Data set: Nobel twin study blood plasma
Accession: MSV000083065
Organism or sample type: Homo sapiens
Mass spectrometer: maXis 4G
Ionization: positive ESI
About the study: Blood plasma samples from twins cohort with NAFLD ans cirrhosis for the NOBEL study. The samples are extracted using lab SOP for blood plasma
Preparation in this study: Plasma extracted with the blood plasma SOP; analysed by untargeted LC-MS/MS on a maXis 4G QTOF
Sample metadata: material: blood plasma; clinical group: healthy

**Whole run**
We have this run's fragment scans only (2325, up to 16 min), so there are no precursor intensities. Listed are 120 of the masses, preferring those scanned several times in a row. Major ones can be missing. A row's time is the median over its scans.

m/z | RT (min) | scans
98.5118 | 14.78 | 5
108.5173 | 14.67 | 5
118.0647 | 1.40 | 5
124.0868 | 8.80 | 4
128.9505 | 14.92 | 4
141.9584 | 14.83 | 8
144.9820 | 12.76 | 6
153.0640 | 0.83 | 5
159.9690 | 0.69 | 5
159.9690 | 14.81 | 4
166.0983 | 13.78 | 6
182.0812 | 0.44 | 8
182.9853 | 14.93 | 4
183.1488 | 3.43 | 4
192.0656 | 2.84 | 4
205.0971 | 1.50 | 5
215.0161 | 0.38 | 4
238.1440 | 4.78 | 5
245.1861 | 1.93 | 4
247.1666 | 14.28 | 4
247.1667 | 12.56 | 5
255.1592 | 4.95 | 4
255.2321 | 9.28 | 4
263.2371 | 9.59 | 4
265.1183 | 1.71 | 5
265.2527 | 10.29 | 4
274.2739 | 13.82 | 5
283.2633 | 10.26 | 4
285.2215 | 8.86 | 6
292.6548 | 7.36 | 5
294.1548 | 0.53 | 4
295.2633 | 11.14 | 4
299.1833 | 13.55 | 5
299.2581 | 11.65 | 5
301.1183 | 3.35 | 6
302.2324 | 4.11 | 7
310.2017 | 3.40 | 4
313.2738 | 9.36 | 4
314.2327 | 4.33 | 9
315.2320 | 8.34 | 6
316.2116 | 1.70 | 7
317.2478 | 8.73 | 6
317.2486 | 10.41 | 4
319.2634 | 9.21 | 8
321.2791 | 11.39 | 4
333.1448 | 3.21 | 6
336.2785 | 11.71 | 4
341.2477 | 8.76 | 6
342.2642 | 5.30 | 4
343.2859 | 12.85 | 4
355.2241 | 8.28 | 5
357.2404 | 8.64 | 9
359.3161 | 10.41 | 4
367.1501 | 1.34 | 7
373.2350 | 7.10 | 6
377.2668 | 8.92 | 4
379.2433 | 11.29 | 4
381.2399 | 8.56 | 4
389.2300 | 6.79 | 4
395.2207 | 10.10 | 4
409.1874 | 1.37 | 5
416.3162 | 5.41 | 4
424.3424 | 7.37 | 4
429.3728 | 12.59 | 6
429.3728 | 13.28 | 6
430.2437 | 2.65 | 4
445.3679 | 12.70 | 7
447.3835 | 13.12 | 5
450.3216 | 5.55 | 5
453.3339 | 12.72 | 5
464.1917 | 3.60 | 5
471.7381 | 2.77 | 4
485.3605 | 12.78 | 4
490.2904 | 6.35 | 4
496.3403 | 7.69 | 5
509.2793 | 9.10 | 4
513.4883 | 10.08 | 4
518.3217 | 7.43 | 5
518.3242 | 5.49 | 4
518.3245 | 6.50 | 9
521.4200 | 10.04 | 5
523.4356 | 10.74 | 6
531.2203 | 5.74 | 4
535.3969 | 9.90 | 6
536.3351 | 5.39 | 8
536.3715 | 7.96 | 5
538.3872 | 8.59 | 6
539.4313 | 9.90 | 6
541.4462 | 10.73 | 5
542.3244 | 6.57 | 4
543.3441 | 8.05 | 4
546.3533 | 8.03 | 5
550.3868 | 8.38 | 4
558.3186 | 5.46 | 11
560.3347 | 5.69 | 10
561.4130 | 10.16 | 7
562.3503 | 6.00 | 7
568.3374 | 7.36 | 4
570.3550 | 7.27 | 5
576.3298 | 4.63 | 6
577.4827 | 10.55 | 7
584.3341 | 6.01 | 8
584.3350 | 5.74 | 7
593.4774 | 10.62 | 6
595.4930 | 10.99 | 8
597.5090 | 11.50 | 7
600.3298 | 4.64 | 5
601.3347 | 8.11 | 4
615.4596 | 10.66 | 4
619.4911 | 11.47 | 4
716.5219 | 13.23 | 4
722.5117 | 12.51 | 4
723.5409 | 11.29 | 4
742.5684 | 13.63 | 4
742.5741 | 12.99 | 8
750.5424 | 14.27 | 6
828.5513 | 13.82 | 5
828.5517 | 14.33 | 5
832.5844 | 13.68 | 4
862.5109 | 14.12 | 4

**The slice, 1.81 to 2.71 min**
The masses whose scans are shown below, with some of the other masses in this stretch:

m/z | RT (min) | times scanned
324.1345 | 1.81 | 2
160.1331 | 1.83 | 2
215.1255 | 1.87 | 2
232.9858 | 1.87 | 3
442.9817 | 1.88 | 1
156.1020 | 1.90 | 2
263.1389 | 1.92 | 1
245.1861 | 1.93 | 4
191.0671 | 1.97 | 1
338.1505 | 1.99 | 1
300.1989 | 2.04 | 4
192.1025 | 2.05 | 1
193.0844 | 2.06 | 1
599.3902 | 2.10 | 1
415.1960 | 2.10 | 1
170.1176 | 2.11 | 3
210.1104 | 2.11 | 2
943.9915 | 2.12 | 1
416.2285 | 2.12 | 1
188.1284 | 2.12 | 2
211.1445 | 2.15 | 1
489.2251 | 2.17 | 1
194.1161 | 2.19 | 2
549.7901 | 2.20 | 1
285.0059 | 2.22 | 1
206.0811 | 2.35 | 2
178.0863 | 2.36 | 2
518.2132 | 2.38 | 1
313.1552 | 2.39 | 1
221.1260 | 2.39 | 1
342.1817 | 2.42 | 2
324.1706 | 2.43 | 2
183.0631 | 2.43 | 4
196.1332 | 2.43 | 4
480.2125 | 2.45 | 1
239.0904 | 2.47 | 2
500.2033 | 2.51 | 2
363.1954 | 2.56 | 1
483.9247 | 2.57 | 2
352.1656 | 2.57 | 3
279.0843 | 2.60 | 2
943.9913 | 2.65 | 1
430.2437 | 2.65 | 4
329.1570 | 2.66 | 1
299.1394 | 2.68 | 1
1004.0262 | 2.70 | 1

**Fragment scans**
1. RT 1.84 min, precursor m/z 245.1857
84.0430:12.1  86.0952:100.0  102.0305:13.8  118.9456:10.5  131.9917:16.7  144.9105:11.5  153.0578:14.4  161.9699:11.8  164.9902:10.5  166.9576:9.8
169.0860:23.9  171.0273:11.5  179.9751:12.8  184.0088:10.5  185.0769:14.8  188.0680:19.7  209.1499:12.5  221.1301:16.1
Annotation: Ion formula C12H25N2O3+; adduct and structure open. This scan alone may not settle the call. Some main peaks are unassigned, so the spectrum may be mixed.

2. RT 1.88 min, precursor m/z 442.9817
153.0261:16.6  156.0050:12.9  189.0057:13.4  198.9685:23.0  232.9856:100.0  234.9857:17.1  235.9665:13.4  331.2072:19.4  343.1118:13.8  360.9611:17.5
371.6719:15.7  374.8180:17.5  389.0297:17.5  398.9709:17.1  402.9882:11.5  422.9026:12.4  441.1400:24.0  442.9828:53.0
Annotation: Formula candidates: C10H13N4O10P2S+, score 0.09.

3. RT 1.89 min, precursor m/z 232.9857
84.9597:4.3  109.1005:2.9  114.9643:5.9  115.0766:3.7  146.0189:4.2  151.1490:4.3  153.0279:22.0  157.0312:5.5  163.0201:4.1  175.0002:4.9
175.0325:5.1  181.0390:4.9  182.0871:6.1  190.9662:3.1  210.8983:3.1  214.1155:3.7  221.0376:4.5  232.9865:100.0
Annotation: Losses from the precursor: SO3 to 153.0279.

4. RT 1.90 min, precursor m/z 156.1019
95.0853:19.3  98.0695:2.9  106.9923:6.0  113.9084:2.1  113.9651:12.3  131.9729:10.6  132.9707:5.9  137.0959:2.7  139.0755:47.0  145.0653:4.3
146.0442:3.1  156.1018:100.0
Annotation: Ion formula C8H14NO2+; adduct and structure open. This scan alone may not settle the call. Estimated probability 0.92.
Peak formulas, by exact mass:
- 95.0853 C7H11+ (CH3NO2 lost)
- 139.0755 C8H11O2+ (NH3 lost)
- 156.1018 precursor

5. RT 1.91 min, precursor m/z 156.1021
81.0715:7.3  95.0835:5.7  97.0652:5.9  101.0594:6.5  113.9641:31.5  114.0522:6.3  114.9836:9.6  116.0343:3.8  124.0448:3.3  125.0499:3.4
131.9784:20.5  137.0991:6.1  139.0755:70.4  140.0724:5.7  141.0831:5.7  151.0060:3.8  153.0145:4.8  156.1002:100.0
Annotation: Ion formula C8H14NO2+; adduct and structure open. Estimated probability 0.94.
Peak formulas, by exact mass:
- 97.0652 C6H9O+ (C2H5NO lost)
- 101.0594 C5H9O2+ (C3H5N lost)
- 139.0755 C8H11O2+ (NH3 lost)
- 156.1002 precursor

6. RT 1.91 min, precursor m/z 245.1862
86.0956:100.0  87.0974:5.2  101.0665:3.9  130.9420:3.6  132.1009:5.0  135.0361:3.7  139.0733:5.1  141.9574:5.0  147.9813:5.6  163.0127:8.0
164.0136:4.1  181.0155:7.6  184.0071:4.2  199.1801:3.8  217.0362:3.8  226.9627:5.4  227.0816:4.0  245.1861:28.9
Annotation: Ion C12H25N2O3+, likely [M+H]+ of C12H24N2O3; structure open. This scan alone may not settle the call. Estimated probability 0.84.
Chance of each structure for C12H24N2O3 [M+H]+:
- Leucylleucine, CC(C)CC(N)C(=O)NC(CC(C)C)C(=O)O, p=0.12
- H-Leu-Ile-OH, CCC(C)C(NC(=O)C(N)CC(C)C)C(=O)O, p=0.09
- H-Ile-Leu-OH, CCC(C)C(N)C(=O)NC(CC(C)C)C(=O)O, p=0.05
- Isoleucylisoleucine, CCC(C)C(N)C(=O)NC(C(=O)O)C(C)CC, p=0.03
- none of these, p=0.71
Peak formulas, by exact mass:
- 86.0956 C5H12N+ (C7H13NO3 lost)
- 132.1009 C6H14NO2+ (C6H11NO lost)
- 245.1861 precursor

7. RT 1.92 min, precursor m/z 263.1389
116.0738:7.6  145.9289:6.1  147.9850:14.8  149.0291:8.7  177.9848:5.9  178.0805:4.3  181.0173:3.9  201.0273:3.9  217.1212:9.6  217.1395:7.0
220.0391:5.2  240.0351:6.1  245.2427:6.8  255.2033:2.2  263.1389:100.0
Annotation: Tentative composition C14H19N2O3+. This scan alone may not settle the call.

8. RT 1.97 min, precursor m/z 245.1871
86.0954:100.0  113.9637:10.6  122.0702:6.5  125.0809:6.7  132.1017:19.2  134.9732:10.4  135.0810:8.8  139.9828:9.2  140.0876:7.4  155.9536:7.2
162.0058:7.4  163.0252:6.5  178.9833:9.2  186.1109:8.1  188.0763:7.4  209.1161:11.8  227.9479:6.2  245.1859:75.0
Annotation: Ion C12H25N2O3+, likely [M+H]+ of C12H24N2O3; structure open. This scan alone may not settle the call. Estimated probability 0.84.
Chance of each structure for C12H24N2O3 [M+H]+:
- Leucylleucine, CC(C)CC(N)C(=O)NC(CC(C)C)C(=O)O, p=0.20
- H-Leu-Ile-OH, CCC(C)C(NC(=O)C(N)CC(C)C)C(=O)O, p=0.06
- H-Ile-Leu-OH, CCC(C)C(N)C(=O)NC(CC(C)C)C(=O)O, p=0.04
- none of these, p=0.70
Peak formulas, by exact mass:
- 86.0954 C5H12N+ (C7H13NO3 lost)
- 132.1017 C6H14NO2+ (C6H11NO lost)
- 135.0810 C9H11O+
- 245.1859 precursor

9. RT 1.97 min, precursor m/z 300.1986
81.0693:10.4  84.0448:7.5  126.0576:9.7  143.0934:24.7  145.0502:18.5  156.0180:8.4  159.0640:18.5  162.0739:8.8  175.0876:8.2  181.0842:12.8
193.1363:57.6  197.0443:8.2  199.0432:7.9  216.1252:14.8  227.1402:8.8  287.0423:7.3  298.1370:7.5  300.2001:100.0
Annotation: Low-mass fragments fit 84.0448 C4H6NO+, 81.0693 C6H9+.

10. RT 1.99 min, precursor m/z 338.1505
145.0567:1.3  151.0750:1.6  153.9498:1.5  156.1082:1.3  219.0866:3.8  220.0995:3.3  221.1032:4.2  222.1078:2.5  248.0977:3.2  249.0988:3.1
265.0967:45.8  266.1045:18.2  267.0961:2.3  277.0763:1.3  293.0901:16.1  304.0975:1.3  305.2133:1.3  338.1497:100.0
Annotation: [M+H]+ of C19H19N3O3; a weak lead is Zolpidem carboxylic acid, Cc1ccc2nc(-c3ccc(C(=O)O)cc3)c(CC(=O)N(C)C)n2c1 or something close to it. This scan alone may not settle the call. Estimated probability 0.66.
Chance of each structure for C19H19N3O3 [M+H]+:
- Zolpidem carboxylic acid, Cc1ccc2nc(-c3ccc(C(=O)O)cc3)c(CC(=O)N(C)C)n2c1, p=0.23
- Cc1ccc(-c2nc3ccc(C(=O)O)cn3c2CC(=O)N(C)C)cc1, p=0.03
- none of these, p=0.74
Peak formulas, by exact mass:
- 265.0967 C16H13N2O2+ (C3H7NO lost)
- 266.1045 C16H14N2O2+•
- 338.1497 precursor

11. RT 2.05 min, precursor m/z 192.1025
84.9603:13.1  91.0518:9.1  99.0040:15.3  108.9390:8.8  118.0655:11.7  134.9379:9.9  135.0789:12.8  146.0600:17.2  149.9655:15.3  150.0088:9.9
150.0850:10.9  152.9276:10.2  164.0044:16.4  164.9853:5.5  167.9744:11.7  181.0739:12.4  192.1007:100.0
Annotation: Ion formula C11H14NO2+; adduct and structure open. This scan alone may not settle the call.

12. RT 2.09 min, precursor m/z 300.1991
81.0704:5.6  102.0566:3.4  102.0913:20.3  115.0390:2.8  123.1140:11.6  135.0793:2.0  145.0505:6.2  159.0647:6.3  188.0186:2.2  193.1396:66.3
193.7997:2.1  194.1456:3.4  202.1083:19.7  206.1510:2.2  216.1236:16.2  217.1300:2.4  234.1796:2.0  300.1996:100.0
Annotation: Low-mass fragments fit 102.0913 C5H12NO+, 81.0704 C6H9+.

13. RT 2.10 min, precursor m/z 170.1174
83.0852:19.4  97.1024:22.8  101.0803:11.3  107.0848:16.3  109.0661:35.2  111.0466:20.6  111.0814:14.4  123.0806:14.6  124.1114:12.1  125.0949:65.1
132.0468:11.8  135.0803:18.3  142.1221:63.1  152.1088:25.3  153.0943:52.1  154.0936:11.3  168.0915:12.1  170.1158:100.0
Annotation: Losses from the precursor: CO to 142.1221, H2O + NH3 to 135.0803, CH3NO to 125.0949, CH2O2 to 124.1114. Low-mass fragments fit 124.1114 C8H14N+, 123.0806 C8H11O+, 107.0848 C8H11+, 83.0852 C6H11+.

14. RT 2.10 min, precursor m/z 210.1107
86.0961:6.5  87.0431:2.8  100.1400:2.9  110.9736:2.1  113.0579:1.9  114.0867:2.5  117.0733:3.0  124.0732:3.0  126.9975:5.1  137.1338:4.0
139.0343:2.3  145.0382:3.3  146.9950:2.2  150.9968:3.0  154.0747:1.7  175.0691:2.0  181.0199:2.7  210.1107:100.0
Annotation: Tentative composition C9H17NNaO3+. This scan alone may not settle the call.

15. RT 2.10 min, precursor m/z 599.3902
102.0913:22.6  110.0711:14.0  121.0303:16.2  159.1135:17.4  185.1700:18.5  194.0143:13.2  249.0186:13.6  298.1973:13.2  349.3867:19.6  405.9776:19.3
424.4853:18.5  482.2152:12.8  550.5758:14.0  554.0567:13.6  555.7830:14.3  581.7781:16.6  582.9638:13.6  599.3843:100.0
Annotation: Low-mass fragments fit 110.0711 C5H8N3+, 102.0913 C5H12NO+.

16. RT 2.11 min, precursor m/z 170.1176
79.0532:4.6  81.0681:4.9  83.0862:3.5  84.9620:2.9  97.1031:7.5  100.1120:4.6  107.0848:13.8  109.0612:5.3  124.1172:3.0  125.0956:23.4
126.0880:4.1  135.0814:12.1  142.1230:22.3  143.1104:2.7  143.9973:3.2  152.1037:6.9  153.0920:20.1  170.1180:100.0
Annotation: Ion formula C9H16NO2+; adduct and structure open. This scan alone may not settle the call.

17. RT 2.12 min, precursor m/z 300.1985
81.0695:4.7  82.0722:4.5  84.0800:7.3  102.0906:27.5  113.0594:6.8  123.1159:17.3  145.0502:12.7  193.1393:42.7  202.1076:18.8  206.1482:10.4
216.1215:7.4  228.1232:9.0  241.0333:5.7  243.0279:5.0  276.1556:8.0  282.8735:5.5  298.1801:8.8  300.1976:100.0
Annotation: Low-mass fragments fit 123.1159 C9H15+, 113.0594 C6H9O2+, 84.0800 C5H10N+, 81.0695 C6H9+.

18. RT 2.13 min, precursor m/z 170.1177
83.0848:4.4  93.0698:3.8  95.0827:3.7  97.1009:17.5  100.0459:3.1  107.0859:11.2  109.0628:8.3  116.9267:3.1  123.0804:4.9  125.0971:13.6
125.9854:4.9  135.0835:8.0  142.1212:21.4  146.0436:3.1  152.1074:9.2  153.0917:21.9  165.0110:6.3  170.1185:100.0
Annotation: Ion formula C9H16NO2+; adduct and structure open. This scan alone may not settle the call.

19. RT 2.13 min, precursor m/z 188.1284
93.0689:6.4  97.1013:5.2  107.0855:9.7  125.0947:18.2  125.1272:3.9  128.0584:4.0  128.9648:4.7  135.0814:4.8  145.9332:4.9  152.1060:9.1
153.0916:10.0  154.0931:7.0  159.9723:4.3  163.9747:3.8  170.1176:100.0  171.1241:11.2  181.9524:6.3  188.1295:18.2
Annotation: Ion C9H18NO3+, likely [M+H]+ of C9H17NO3; structure open. Estimated probability 0.91. Likely class: Fatty Acyls. This scan alone may not settle the call.
Chance of each structure for C9H17NO3 [M+H]+:
- 9-amino-9-oxononanoic acid, NC(=O)CCCCCCCC(=O)O, p=0.47
- 8-amino-7-oxononanoic acid, CC(N)C(=O)CCCCCC(=O)O, p=0.06
- 8-amino-2-methyl-8-oxooctanoic acid, CC(CCCCCC(N)=O)C(=O)O, p=0.04
- none of these, p=0.43
Peak formulas, by exact mass:
- 93.0689 C7H9+
- 97.1013 C7H13+ (C2H5NO3 lost)
- 107.0855 C8H11+
- 152.1060 C9H14NO+ (2 H2O lost)
- 153.0916 C9H13O2+ (H2O + NH3 lost)
- 170.1176 C9H16NO2+ (H2O lost)
- 188.1295 precursor

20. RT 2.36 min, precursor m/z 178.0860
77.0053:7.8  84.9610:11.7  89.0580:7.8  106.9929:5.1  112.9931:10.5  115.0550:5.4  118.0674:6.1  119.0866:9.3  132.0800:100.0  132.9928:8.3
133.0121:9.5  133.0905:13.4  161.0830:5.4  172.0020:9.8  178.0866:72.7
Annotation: Ion C10H12NO2+, likely [M+H]+ of C10H11NO2; structure open. Estimated probability 0.79.
Peak formulas, by exact mass:
- 132.0800 C9H10N+ (CH2O2 lost)
- 178.0866 precursor

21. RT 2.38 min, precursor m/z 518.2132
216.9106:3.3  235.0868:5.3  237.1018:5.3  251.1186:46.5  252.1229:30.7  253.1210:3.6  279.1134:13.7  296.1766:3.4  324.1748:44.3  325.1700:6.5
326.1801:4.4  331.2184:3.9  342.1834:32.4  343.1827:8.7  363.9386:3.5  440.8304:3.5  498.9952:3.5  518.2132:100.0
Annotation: Formula candidates: C25H32N3O9+, score 0.20.

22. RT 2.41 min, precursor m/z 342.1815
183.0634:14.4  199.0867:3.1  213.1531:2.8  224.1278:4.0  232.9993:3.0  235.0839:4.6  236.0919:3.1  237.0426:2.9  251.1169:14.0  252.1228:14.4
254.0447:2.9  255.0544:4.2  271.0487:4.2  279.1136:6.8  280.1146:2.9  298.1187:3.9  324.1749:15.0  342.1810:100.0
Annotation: Tentative composition C19H24N3O3+. Another ion of the same compound would help confirm this.

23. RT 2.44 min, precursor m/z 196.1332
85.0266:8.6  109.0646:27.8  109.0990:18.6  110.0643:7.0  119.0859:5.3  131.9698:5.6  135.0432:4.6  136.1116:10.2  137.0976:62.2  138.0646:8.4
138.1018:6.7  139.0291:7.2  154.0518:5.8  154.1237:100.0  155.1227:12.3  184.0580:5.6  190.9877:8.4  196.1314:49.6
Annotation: Ion formula C11H18NO2+; adduct and structure open. This scan alone may not settle the call.

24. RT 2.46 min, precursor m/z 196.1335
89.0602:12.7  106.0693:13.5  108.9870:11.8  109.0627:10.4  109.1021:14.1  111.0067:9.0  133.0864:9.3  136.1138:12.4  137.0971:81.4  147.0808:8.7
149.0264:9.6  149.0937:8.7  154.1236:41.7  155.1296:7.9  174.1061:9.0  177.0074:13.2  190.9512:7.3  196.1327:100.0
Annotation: Tentative composition C11H18NO2+.

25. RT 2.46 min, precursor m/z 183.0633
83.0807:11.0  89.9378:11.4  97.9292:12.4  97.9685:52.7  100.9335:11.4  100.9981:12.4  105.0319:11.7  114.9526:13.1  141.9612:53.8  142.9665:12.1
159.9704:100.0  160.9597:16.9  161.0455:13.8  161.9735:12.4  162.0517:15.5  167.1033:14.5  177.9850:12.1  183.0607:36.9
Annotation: Likely inorganic or metal-containing ion. This scan alone may not settle the call. Estimated probability 0.77.

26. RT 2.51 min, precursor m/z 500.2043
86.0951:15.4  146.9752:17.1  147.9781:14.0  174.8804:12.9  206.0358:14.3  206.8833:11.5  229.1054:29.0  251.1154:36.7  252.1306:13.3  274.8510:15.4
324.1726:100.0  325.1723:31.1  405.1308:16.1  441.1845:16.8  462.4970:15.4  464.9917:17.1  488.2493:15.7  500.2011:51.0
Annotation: Tentative composition C25H30N3O8+. This scan alone may not settle the call.

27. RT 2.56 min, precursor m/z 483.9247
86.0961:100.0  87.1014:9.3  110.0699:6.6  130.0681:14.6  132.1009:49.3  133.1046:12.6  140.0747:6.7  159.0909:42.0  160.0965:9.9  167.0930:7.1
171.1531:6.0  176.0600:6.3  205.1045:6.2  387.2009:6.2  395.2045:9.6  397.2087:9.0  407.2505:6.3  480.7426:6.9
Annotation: Low-mass fragments fit 159.0909 C10H11N2+, 86.0961 C5H12N+.

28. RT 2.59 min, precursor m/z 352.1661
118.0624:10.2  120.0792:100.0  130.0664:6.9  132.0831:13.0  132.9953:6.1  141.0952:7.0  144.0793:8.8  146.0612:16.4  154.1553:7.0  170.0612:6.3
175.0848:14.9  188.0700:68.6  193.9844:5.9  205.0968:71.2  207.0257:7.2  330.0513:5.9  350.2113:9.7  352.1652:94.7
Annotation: Ion formula C20H22N3O3+; adduct and structure open. This scan alone may not settle the call. Estimated probability 0.98.
Peak formulas, by exact mass:
- 188.0700 C11H10NO2+ (C9H12N2O lost)
- 205.0968 C11H13N2O2+ (C9H9NO lost)
- 352.1652 precursor

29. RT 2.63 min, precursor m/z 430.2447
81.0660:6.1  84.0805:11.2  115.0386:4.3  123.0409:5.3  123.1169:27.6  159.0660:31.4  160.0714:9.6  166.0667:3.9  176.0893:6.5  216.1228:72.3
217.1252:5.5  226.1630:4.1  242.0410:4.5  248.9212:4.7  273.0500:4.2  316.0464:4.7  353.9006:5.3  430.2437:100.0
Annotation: Tentative composition C21H36NO8+. This scan alone may not settle the call. Estimated probability 0.72.
Peak formulas, by exact mass:
- 84.0805 C5H10N+
- 115.0386 C5H7O3+
- 123.1169 C9H15+
- 216.1228 C10H18NO4+
- 430.2437 precursor

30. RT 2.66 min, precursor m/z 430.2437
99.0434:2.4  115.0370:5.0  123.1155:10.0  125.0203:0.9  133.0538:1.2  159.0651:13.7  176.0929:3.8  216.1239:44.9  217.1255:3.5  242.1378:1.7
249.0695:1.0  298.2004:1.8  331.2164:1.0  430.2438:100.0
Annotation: Ion formula C21H36NO8+; adduct and structure open. This scan alone may not settle the call.

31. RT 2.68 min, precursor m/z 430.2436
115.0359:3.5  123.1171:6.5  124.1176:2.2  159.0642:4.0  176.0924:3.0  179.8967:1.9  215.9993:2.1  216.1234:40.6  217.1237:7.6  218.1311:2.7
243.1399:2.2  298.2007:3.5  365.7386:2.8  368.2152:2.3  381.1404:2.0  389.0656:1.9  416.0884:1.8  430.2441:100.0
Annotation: Tentative composition C21H36NO8+. Estimated probability 0.75.
Peak formulas, by exact mass:
- 123.1171 C9H15+
- 159.0642 C7H11O4+
- 176.0924 C7H14NO4+
- 216.1234 C10H18NO4+
- 298.2007 C16H28NO4+ (C5H8O4 lost)
- 430.2441 precursor

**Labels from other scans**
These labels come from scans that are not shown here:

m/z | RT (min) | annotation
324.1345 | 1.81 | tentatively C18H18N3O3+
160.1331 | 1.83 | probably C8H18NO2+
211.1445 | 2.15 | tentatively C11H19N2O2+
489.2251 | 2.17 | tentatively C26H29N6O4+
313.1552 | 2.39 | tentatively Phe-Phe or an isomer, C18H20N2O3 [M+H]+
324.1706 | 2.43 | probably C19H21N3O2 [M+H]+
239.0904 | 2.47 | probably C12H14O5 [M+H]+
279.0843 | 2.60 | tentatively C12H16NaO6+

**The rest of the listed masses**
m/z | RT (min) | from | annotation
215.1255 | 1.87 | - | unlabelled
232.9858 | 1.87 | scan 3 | unlabelled
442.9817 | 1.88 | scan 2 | unlabelled
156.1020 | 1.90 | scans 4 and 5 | probably C8H14NO2+
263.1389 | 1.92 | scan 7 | tentatively C14H19N2O3+
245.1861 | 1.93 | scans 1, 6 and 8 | probably C12H24N2O3 [M+H]+
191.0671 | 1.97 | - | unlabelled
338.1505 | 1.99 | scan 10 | tentatively Zolpidem carboxylic acid or an isomer, C19H19N3O3 [M+H]+
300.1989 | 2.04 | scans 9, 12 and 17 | unlabelled
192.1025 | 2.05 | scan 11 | probably C11H14NO2+
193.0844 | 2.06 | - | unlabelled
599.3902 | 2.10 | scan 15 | unlabelled
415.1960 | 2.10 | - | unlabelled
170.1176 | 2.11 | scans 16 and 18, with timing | probably [M+H-H2O]+ of the molecule that gives 188.1284 (C9H17NO3)
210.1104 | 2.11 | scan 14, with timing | probably [M+Na]+ of the molecule that gives 188.1284 (C9H17NO3)
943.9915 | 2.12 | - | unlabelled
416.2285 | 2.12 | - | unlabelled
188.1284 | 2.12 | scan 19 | probably C9H17NO3 [M+H]+
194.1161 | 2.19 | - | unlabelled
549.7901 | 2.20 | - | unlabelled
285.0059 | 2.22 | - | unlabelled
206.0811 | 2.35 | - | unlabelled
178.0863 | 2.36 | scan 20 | probably C10H11NO2 [M+H]+
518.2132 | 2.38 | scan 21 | unlabelled
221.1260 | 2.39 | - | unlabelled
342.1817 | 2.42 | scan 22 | tentatively C19H24N3O3+
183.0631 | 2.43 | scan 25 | probably an inorganic or metal-containing ion
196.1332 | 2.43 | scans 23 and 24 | probably C11H18NO2+
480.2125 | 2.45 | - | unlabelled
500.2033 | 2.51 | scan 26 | tentatively C25H30N3O8+
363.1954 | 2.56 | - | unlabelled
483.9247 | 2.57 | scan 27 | unlabelled
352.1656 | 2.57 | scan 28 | probably C20H22N3O3+
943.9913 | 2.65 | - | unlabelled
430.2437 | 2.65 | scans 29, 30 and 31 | tentatively C21H36NO8+
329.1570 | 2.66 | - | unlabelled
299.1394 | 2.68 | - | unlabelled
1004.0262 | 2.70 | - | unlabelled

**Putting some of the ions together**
- At 2.12 min, 3 masses probably come from one molecule, C9H17NO3: 188.1284 [M+H]+, 210.1104 [M+Na]+ and 170.1176 [M+H-H2O]+.